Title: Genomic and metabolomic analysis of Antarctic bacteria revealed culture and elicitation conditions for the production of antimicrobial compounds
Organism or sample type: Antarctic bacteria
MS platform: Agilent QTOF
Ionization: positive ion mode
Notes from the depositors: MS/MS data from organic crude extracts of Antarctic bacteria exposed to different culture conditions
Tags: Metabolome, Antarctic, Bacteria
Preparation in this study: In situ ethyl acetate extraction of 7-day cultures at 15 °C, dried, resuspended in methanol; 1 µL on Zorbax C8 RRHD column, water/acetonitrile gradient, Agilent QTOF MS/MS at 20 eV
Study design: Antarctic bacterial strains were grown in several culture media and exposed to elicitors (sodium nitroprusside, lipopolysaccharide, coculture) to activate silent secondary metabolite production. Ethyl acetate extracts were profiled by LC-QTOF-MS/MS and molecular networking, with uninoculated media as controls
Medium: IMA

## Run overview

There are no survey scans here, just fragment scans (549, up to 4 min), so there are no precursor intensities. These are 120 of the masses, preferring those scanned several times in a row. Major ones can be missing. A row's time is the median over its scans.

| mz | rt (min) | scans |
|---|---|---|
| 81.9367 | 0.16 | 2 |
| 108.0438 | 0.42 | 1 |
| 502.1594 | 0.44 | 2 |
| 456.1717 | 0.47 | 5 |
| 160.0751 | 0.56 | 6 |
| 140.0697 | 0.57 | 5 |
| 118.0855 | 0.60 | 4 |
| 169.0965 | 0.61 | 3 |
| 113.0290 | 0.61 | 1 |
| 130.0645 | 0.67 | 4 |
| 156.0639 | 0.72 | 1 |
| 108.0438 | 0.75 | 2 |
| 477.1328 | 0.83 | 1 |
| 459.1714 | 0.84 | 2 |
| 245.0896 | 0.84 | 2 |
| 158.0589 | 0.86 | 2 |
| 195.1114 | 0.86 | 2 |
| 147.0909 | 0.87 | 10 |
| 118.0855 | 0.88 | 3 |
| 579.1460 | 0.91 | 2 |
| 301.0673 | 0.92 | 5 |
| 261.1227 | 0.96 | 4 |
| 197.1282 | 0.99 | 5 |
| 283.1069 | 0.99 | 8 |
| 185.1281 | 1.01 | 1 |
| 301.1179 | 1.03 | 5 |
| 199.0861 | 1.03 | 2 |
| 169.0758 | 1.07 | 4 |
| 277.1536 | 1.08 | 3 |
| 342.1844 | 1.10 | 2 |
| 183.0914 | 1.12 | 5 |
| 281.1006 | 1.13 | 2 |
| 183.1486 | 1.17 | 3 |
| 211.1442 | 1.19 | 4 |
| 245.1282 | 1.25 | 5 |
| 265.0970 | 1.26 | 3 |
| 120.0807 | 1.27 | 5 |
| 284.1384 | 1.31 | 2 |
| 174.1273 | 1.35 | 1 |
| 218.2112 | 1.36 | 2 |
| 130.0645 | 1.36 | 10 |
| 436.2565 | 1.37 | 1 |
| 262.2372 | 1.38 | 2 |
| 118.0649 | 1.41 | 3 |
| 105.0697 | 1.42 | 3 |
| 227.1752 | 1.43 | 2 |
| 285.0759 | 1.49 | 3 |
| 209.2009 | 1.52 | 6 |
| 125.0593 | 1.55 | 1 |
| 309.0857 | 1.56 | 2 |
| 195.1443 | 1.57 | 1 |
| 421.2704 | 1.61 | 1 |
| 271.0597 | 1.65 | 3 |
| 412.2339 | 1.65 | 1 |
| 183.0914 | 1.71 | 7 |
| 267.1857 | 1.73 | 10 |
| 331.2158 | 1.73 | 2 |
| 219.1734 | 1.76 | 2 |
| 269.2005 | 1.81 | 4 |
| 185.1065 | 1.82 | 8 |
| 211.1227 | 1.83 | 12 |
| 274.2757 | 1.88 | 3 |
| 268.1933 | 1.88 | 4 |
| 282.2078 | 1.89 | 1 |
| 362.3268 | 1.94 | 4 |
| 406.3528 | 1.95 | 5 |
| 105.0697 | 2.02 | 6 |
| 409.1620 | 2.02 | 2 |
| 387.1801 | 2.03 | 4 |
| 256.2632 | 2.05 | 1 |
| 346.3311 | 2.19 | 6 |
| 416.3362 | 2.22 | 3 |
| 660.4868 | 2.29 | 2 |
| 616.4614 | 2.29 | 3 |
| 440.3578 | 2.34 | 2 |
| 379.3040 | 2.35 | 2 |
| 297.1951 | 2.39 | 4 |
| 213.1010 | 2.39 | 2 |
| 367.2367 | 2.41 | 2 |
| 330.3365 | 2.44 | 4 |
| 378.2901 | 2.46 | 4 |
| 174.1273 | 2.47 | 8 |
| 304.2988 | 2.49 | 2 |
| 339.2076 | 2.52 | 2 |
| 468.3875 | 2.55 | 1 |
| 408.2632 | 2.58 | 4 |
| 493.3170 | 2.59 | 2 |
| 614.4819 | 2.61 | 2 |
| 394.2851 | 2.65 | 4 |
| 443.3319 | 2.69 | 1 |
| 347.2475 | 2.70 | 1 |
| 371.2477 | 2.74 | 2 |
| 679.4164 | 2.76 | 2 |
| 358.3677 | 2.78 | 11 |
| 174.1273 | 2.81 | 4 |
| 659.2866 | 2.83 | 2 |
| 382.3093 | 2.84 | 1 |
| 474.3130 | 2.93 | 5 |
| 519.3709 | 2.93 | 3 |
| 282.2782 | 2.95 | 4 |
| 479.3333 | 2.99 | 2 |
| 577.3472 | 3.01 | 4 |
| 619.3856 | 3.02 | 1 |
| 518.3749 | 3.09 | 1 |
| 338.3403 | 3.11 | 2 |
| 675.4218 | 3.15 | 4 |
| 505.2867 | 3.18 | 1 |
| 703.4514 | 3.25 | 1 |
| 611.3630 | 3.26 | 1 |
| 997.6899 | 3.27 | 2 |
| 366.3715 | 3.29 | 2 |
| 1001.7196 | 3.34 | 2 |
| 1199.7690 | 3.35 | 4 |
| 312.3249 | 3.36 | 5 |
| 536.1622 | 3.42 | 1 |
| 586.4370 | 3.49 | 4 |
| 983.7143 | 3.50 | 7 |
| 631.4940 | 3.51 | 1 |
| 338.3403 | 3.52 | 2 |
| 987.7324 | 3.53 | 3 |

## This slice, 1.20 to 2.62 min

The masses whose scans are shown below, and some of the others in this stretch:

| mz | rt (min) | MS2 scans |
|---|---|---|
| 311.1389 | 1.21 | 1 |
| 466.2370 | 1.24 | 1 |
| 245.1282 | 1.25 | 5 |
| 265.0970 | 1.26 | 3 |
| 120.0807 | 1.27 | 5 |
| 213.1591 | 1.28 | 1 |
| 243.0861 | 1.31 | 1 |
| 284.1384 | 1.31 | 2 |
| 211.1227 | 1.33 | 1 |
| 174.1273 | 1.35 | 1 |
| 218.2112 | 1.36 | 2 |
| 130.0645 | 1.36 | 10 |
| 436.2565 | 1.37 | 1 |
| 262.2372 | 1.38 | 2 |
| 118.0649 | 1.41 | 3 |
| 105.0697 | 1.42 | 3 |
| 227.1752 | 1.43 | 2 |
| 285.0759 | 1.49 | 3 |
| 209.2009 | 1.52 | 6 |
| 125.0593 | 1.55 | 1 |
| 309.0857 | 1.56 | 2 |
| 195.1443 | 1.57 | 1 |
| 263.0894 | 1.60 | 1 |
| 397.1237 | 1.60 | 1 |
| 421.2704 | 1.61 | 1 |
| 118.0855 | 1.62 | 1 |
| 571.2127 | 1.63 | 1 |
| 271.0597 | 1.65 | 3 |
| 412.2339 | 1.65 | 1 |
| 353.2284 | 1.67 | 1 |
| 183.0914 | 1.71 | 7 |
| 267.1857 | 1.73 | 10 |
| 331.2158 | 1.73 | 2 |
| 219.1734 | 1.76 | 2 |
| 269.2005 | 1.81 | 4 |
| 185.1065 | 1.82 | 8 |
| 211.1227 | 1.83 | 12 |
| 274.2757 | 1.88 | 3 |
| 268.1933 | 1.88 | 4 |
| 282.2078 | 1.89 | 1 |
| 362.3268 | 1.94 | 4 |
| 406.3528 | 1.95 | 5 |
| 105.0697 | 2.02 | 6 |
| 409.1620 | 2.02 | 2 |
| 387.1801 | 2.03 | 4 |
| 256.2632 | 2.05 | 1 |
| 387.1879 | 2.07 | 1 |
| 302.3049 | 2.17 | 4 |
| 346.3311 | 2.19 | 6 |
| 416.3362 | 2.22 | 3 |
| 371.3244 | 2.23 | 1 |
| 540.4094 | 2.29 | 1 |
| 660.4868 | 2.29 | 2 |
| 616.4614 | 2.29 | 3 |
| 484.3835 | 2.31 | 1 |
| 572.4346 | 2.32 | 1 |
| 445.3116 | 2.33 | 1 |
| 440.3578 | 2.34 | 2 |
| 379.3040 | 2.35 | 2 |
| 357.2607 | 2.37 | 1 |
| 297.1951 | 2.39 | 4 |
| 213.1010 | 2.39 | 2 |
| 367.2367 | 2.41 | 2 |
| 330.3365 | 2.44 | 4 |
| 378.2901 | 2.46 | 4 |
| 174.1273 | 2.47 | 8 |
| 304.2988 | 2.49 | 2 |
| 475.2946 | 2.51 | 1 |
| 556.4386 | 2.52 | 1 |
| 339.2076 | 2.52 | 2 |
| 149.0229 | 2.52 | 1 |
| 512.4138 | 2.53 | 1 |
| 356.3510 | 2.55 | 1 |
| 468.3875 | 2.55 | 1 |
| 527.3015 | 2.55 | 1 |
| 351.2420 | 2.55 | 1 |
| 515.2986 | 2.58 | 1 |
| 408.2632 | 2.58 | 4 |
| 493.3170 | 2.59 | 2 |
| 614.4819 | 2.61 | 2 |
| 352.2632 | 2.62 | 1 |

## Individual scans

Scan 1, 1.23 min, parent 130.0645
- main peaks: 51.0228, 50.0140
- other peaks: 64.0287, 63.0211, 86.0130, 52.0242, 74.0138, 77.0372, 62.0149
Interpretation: Level 2: Quinoline | C9H7N | [M+H]+ | c12ccccc1cccn2. Class: Organoheterocyclic compounds / Quinolines and derivatives.
Peak assignments: 51.0228 C4H3+ (loss of C5H5N); 77.0372 C6H5+ phenyl

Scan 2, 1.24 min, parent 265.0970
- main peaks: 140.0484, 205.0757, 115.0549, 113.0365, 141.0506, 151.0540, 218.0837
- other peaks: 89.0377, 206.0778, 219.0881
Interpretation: Likely formula C16H12N2O2 ([M+H]+, ion C16H13N2O2+). Confidence 0.96.
Peak assignments: 89.0377 C7H5+; 115.0549 C9H7+; 140.0484 C10H6N+; 151.0540 C12H7+; 205.0757 C14H9N2+ (loss of C2H4O2)
Chance of each structure for C16H12N2O2 [M+H]+: Perlolyrine, OCc1ccc(-c2nccc3c2[nH]c2ccccc23)o1: 0.21; 2-(1H-indolizino[8,7-b]indol-2-yl)acetic acid, O=C(O)CC1=Cn2ccc3c4ccccc4nc-3c2C1: 0.07; [2-(9H-pyrido[3,4-b]indol-1-yl)furan-3-yl]methanol, OCc1ccoc1-c1nccc2c1[nH]c1ccccc12: 0.03; something else: 0.69

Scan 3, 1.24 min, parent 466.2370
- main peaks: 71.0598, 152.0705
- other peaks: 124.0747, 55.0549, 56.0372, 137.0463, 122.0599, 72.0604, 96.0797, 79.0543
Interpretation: Low-mass fragments fit 71.0598 C3H7N2+, 55.0549 C4H7+.

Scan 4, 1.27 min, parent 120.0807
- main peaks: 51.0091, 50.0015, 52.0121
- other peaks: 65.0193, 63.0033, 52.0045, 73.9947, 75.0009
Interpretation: Ion formula C8H10N+; adduct and structure open. Confidence 0.99.
Peak assignments: 50.0015 C3N+ (loss of C5H10)

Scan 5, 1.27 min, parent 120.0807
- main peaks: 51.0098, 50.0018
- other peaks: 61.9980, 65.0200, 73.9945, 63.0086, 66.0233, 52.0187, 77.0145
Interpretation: Ion formula C8H10N+; adduct and structure open. Confidence 0.99.
Peak assignments: 50.0018 C3N+ (loss of C5H10); 52.0187 C3H2N+ (loss of C5H8)

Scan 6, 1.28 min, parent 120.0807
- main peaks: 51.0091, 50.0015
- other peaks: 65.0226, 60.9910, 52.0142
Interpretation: Ion formula C8H10N+; adduct and structure open. Confidence 0.99.
Peak assignments: 50.0015 C3N+ (loss of C5H10)

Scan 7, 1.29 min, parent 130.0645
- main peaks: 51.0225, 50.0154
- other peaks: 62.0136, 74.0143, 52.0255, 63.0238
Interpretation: [M+H]+ of Quinoline (C9H7N); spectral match. c1ccc2cccnc2c1. (Organoheterocyclic compounds / Quinolines and derivatives).
Peak assignments: 51.0225 C4H3+ (loss of C5H5N); 63.0238 C5H3+ (loss of C4H5N)

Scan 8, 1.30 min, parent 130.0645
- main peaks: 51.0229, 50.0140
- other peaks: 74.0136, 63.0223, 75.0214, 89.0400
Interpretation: Level 2: Quinoline | C9H7N | [M+H]+ | c1ccc2ncccc2c1. Class: Quinolines and derivatives.
Peak assignments: 51.0229 C4H3+ (loss of C5H5N); 63.0223 C5H3+ (loss of C4H5N)

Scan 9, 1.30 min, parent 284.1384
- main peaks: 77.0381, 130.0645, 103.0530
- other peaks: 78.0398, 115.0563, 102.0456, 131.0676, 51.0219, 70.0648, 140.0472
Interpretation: [M+H]+ of C16H17N3O2. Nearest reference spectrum cyclo(L-Trp-L-Pro), O=C1NC(Cc2c[nH]c3ccccc23)C(=O)N2CCCC12; the fit is partial, so an isomer is as likely. Class: Carboxylic acids and derivatives.
Peak assignments: 51.0219 C4H3+; 70.0648 C4H8N+; 77.0381 C6H5+; 103.0530 C8H7+; 130.0645 C9H8N+

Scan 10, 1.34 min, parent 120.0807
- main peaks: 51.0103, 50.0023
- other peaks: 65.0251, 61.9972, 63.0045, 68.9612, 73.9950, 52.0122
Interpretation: Ion formula C8H10N+; adduct and structure open. Confidence 0.99.
Peak assignments: 50.0023 C3N+ (loss of C5H10)

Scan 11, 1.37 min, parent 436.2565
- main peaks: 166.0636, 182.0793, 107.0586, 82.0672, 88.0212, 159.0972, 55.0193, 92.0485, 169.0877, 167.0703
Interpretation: Candidate ion formulas, none certain: C26H34N3O3+, score 0.31. Low-mass fragments fit 55.0193 C3H3O+.

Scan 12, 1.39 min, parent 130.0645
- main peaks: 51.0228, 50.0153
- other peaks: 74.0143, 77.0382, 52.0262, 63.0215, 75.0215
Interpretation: [M+H]+, C9H7N, c1ccc2ncccc2c1, Quinoline [level 2] A positional isomer or stereoisomer could give the same spectrum. Class: Organoheterocyclic compounds / Quinolines and derivatives.
Peak assignments: 51.0228 C4H3+ (loss of C5H5N); 63.0215 C5H3+ (loss of C4H5N); 77.0382 C6H5+ phenyl

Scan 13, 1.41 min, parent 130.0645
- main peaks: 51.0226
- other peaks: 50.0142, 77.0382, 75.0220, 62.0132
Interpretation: [M+H]+ of Quinoline (C9H7N); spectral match. c1ccc2ncccc2c1. Class: Organoheterocyclic compounds > Quinolines and derivatives.
Peak assignments: 51.0226 C4H3+ (loss of C5H5N); 77.0382 C6H5+ phenyl

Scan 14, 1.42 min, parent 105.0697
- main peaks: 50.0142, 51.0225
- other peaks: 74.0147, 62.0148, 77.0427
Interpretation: Ion formula C8H9+; adduct and structure open. Confidence 1.00.
Peak assignments: 51.0225 C4H3+ (loss of C4H6)

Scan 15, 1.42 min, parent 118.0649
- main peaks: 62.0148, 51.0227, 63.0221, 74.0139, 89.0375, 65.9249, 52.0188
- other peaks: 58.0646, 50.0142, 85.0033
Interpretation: Ion formula C8H8N+; adduct and structure open. Confidence 1.00.
Peak assignments: 51.0227 C4H3+ (loss of C4H5N); 52.0188 C3H2N+ (loss of C5H6); 63.0221 C5H3+ (loss of C3H5N); 89.0375 C7H5+ (loss of CH3N)

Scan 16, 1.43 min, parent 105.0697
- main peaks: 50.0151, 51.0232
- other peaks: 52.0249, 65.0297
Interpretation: Ion formula C8H9+; adduct and structure open. Confidence 1.00.
Peak assignments: 51.0232 C4H3+ (loss of C4H6)

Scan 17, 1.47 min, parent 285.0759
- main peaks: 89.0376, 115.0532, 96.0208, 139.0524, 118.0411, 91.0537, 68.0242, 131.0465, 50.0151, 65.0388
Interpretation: Likely formula C16H12O5 ([M+H]+, ion C16H13O5+). Confidence 0.97.
Peak assignments: 65.0388 C5H5+; 89.0376 C7H5+; 91.0537 C7H7+; 115.0532 C9H7+; 139.0524 C11H7+
Chance of each structure for C16H12O5 [M+H]+: Glycitein, COc1cc2c(=O)c(-c3ccc(O)cc3)coc2cc1O: 0.27; something else: 0.73

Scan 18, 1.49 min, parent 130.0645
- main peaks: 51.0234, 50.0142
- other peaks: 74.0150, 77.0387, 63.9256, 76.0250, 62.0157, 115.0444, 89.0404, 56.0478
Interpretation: [M+H]+, C9H7N, c1ccc2ncccc2c1, Quinoline [level 2] A positional isomer or stereoisomer could give the same spectrum. Belongs to Quinolines and derivatives.
Peak assignments: 51.0234 C4H3+ (loss of C5H5N); 77.0387 C6H5+ phenyl

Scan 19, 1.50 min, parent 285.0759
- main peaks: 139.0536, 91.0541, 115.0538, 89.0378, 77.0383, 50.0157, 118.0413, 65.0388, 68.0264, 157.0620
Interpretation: Likely formula C16H12O5 ([M+H]+, ion C16H13O5+). Confidence 0.96.
Peak assignments: 65.0388 C5H5+; 77.0383 C6H5+; 89.0378 C7H5+; 91.0541 C7H7+; 115.0538 C9H7+; 139.0536 C11H7+
Chance of each structure for C16H12O5 [M+H]+: Glycitein, COc1cc2c(=O)c(-c3ccc(O)cc3)coc2cc1O: 0.26; something else: 0.74

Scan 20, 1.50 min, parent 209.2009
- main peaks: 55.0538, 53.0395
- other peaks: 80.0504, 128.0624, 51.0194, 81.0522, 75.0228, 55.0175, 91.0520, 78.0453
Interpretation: Ion formula C13H25N2+; adduct and structure open. A better scan would help confirm this. Confidence 0.97.
Peak assignments: 53.0395 C4H5+; 55.0538 C4H7+; 80.0504 C5H6N+
Chance of each structure for C13H24N2 [M+H]+: N,N'-dicyclohexylmethanimidamide, C(=NC1CCCCC1)NC1CCCCC1: 0.11; something else: 0.89

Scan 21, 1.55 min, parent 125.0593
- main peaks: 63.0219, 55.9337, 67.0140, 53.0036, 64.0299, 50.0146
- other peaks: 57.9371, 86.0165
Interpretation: Likely formula C7H8O2 ([M+H]+, ion C7H9O2+). Confidence 0.74.
Peak assignments: 53.0036 C3HO+ (loss of C4H8O); 63.0219 C5H3+ (loss of C2H6O2)

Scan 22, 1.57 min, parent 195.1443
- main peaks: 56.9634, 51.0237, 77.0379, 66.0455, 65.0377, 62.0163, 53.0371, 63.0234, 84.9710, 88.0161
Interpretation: Unknown.

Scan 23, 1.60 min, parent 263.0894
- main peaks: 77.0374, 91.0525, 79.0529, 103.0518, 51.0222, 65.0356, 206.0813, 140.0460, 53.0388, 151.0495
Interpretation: Low-mass fragments fit 53.0388 C4H5+.

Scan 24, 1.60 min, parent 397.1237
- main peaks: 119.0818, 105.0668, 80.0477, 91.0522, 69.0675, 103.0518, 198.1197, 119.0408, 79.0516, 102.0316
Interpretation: Not annotated.

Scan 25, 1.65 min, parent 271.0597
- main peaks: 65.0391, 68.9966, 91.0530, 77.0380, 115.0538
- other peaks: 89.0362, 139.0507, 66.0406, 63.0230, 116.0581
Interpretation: Ion formula C15H11O5+; adduct and structure open. Confidence 1.00.
Peak assignments: 63.0230 C5H3+; 65.0391 C5H5+; 68.9966 C3HO2+; 77.0380 C6H5+; 91.0530 C7H7+; 115.0538 C9H7+

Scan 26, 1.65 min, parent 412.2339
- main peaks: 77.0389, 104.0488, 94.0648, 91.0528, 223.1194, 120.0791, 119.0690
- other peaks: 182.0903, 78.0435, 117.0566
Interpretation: Low-mass fragments fit 119.0690 C5H11O3+, 77.0389 C6H5+.

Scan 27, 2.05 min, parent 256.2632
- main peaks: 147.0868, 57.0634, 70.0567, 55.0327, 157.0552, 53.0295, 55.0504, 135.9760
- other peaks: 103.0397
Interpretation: Ion formula C16H34NO+; adduct and structure open. A better scan would help confirm this. Some main peaks are unassigned, so the spectrum may be mixed.

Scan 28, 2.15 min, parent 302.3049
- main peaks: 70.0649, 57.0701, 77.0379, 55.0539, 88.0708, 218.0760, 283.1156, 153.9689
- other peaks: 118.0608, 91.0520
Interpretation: Ion formula C18H40NO2+; adduct and structure open. A better scan would help confirm this.

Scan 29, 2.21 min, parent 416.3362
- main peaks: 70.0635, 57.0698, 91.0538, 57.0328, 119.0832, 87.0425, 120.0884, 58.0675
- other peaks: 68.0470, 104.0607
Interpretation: Candidate ion formulas, none certain: C23H46NO5+, score 0.45. Low-mass fragments fit 87.0425 C4H7O2+, 70.0635 C4H8N+, 57.0698 C4H9+, 57.0328 C3H5O+. Commonly read as 70.0635 (proline immonium), though other structures fit.

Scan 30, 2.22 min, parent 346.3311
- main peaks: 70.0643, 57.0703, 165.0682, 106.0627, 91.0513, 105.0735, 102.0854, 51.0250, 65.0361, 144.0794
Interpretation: Ion formula C20H44NO3+; adduct and structure open. A better scan would help confirm this. Some main peaks are unassigned, so the spectrum may be mixed.

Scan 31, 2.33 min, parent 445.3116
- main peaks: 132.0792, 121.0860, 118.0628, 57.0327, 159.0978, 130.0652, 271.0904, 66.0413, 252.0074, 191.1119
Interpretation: Tentatively CCCCCCCCCCOCCOCCOCCOCCOCCOCCO or a related isomer (C22H46O7, [M+Na]+). Another ion of the same compound would help confirm this. Confidence 0.62.
Peak assignments: 57.0327 C3H5O+; 121.0860 C5H13O3+

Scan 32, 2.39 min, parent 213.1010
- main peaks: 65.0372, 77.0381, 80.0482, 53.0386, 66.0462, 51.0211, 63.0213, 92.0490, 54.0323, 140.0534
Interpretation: Tentative composition C13H13N2O+. Confidence 0.52.
Peak assignments: 53.0386 C4H5+; 54.0323 C3H4N+; 63.0213 C5H3+; 65.0372 C5H5+; 77.0381 C6H5+; 80.0482 C5H6N+; 92.0490 C6H6N+
Chance of each structure for C13H12N2O [M+H]+: 2-[(E)-(phenylhydrazinylidene)methyl]phenol, Oc1ccccc1C=NNc1ccccc1: 0.20; 1,3-Diphenylurea, O=C(Nc1ccccc1)Nc1ccccc1: 0.08; N'-Phenylbenzohydrazide, O=C(NNc1ccccc1)c1ccccc1: 0.04; something else: 0.68

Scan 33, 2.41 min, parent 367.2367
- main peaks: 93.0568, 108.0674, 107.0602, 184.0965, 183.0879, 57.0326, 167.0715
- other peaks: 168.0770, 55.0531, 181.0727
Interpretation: Likely formula C23H30N2O2 ([M+H]+, ion C23H31N2O2+). Confidence 0.81.
Peak assignments: 55.0531 C4H7+; 57.0326 C3H5O+; 107.0602 C6H7N2+

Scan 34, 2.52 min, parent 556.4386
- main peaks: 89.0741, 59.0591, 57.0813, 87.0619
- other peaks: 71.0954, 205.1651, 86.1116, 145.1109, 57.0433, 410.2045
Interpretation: Tentative composition C28H62NO9+. A better scan would help confirm this. Some main peaks are unassigned, so the spectrum may be mixed.

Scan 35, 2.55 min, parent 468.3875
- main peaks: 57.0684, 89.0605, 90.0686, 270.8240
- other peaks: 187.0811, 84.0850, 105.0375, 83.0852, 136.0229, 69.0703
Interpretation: Tentative composition C24H54NO7+. Confidence 0.58.
Peak assignments: 57.0684 C4H9+; 69.0703 C5H9+; 83.0852 C6H11+
Chance of each structure for C24H50O7 [M+NH4]+: Hexaethylene glycol monododecyl ether, CCCCCCCCCCCCOCCOCCOCCOCCOCCOCCO: 0.39; something else: 0.61

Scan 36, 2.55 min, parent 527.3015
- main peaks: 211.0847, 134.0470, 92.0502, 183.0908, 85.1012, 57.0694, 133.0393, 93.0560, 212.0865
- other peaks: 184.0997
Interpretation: Low-mass fragments fit 85.1012 C6H13+, 57.0694 C4H9+.

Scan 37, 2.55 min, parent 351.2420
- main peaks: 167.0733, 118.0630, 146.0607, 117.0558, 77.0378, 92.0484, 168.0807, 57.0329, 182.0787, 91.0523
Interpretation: Low-mass fragments fit 57.0329 C3H5O+.

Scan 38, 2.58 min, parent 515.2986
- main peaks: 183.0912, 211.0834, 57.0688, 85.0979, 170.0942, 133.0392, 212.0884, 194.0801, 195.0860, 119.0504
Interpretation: Low-mass fragments fit 57.0688 C4H9+.

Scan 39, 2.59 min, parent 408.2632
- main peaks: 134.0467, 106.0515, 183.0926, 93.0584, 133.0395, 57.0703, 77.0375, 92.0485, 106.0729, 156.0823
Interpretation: Low-mass fragments fit 57.0703 C4H9+.

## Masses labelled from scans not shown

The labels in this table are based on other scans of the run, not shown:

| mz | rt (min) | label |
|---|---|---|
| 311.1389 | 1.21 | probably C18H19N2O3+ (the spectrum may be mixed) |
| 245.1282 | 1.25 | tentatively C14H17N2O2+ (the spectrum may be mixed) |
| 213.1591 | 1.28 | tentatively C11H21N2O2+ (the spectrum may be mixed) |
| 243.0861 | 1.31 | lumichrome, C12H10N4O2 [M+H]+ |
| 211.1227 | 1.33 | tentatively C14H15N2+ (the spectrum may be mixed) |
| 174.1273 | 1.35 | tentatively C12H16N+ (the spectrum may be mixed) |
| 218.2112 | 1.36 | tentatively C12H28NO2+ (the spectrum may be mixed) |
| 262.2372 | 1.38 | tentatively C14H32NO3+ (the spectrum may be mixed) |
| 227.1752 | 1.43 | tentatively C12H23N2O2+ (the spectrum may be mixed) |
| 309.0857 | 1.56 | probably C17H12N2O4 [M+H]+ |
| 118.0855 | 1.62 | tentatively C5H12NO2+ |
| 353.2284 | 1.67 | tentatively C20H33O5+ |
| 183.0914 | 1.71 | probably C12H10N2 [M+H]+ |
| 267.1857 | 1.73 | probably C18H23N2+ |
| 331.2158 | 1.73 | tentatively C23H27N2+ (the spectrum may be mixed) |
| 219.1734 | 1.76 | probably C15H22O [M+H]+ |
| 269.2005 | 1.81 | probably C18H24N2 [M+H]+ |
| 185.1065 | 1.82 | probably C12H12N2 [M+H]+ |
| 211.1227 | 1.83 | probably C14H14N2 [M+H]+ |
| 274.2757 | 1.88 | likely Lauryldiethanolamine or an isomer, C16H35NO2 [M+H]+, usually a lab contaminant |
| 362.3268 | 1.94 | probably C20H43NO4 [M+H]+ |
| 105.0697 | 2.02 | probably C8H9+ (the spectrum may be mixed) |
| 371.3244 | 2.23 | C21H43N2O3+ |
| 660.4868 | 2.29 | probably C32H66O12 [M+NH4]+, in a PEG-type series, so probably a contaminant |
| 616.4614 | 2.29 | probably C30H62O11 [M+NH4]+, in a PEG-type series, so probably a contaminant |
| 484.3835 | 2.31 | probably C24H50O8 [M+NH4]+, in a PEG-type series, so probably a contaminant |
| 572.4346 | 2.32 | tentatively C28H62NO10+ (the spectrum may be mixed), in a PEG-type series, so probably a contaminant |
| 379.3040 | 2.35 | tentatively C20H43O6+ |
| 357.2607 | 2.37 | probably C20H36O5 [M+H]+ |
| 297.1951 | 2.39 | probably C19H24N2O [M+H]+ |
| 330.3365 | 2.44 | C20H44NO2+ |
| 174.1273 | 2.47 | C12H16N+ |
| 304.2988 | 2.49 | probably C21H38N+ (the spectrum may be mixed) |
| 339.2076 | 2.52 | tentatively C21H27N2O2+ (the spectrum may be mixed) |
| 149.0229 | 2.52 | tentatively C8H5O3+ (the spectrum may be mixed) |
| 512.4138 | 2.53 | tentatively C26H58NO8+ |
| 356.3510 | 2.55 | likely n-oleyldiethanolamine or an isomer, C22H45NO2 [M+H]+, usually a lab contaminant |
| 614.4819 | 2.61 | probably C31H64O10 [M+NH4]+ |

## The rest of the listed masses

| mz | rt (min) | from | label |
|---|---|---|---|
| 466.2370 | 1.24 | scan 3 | not assigned |
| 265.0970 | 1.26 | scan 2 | probably C16H12N2O2 [M+H]+ |
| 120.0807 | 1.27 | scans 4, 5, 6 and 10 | C8H10N+ |
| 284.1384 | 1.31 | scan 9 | tentatively cyclo(L-Trp-L-Pro) or an isomer, C16H17N3O2 [M+H]+ |
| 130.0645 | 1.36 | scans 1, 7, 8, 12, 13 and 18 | putatively Quinoline, C9H7N [M+H]+ |
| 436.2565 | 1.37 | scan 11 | not assigned |
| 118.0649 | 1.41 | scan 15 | C8H8N+ |
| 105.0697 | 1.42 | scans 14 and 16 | C8H9+ |
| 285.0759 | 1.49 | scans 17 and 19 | probably C16H12O5 [M+H]+ |
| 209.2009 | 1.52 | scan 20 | probably C13H25N2+ |
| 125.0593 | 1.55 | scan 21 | probably C7H8O2 [M+H]+ |
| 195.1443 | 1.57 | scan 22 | not assigned |
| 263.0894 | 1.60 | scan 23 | not assigned |
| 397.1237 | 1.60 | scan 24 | not assigned |
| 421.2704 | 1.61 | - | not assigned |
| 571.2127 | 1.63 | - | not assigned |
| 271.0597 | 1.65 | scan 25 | C15H11O5+ |
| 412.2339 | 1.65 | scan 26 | not assigned |
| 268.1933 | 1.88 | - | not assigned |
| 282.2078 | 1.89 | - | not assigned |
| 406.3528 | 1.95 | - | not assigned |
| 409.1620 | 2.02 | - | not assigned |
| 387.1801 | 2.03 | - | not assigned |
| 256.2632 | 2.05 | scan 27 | probably C16H34NO+ (the spectrum may be mixed) |
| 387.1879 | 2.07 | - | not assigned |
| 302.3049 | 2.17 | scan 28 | probably C18H40NO2+ |
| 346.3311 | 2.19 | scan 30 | probably C20H44NO3+ (the spectrum may be mixed) |
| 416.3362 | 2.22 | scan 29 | not assigned |
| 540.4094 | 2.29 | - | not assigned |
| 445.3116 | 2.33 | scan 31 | tentatively CCCCCCCCCCOCCOCCOCCOCCOCCOCCO or an isomer, C22H46O7 [M+Na]+, usually a lab contaminant |
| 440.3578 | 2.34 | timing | probably [M+NH4]+ of the molecule that gives 445.3116 (tentatively CCCCCCCCCCOCCOCCOCCOCCOCCOCCO or an isomer), usually a lab contaminant |
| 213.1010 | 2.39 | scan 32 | tentatively C13H13N2O+ |
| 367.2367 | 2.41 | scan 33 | probably C23H30N2O2 [M+H]+ |
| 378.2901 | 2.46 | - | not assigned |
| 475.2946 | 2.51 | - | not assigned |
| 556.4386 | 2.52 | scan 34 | tentatively C28H62NO9+ (the spectrum may be mixed) |
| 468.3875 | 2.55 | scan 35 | tentatively C24H54NO7+ |
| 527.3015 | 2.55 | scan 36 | not assigned |
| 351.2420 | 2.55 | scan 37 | not assigned |
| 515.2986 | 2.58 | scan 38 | not assigned |
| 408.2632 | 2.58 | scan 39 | not assigned |
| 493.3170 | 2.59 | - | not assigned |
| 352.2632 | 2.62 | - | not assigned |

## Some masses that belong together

- At 2.33 min, 2 masses probably come from one molecule, tentatively CCCCCCCCCCOCCOCCOCCOCCOCCOCCO or an isomer (C22H46O7), usually a lab contaminant: 445.3116 [M+Na]+ and 440.3578 [M+NH4]+.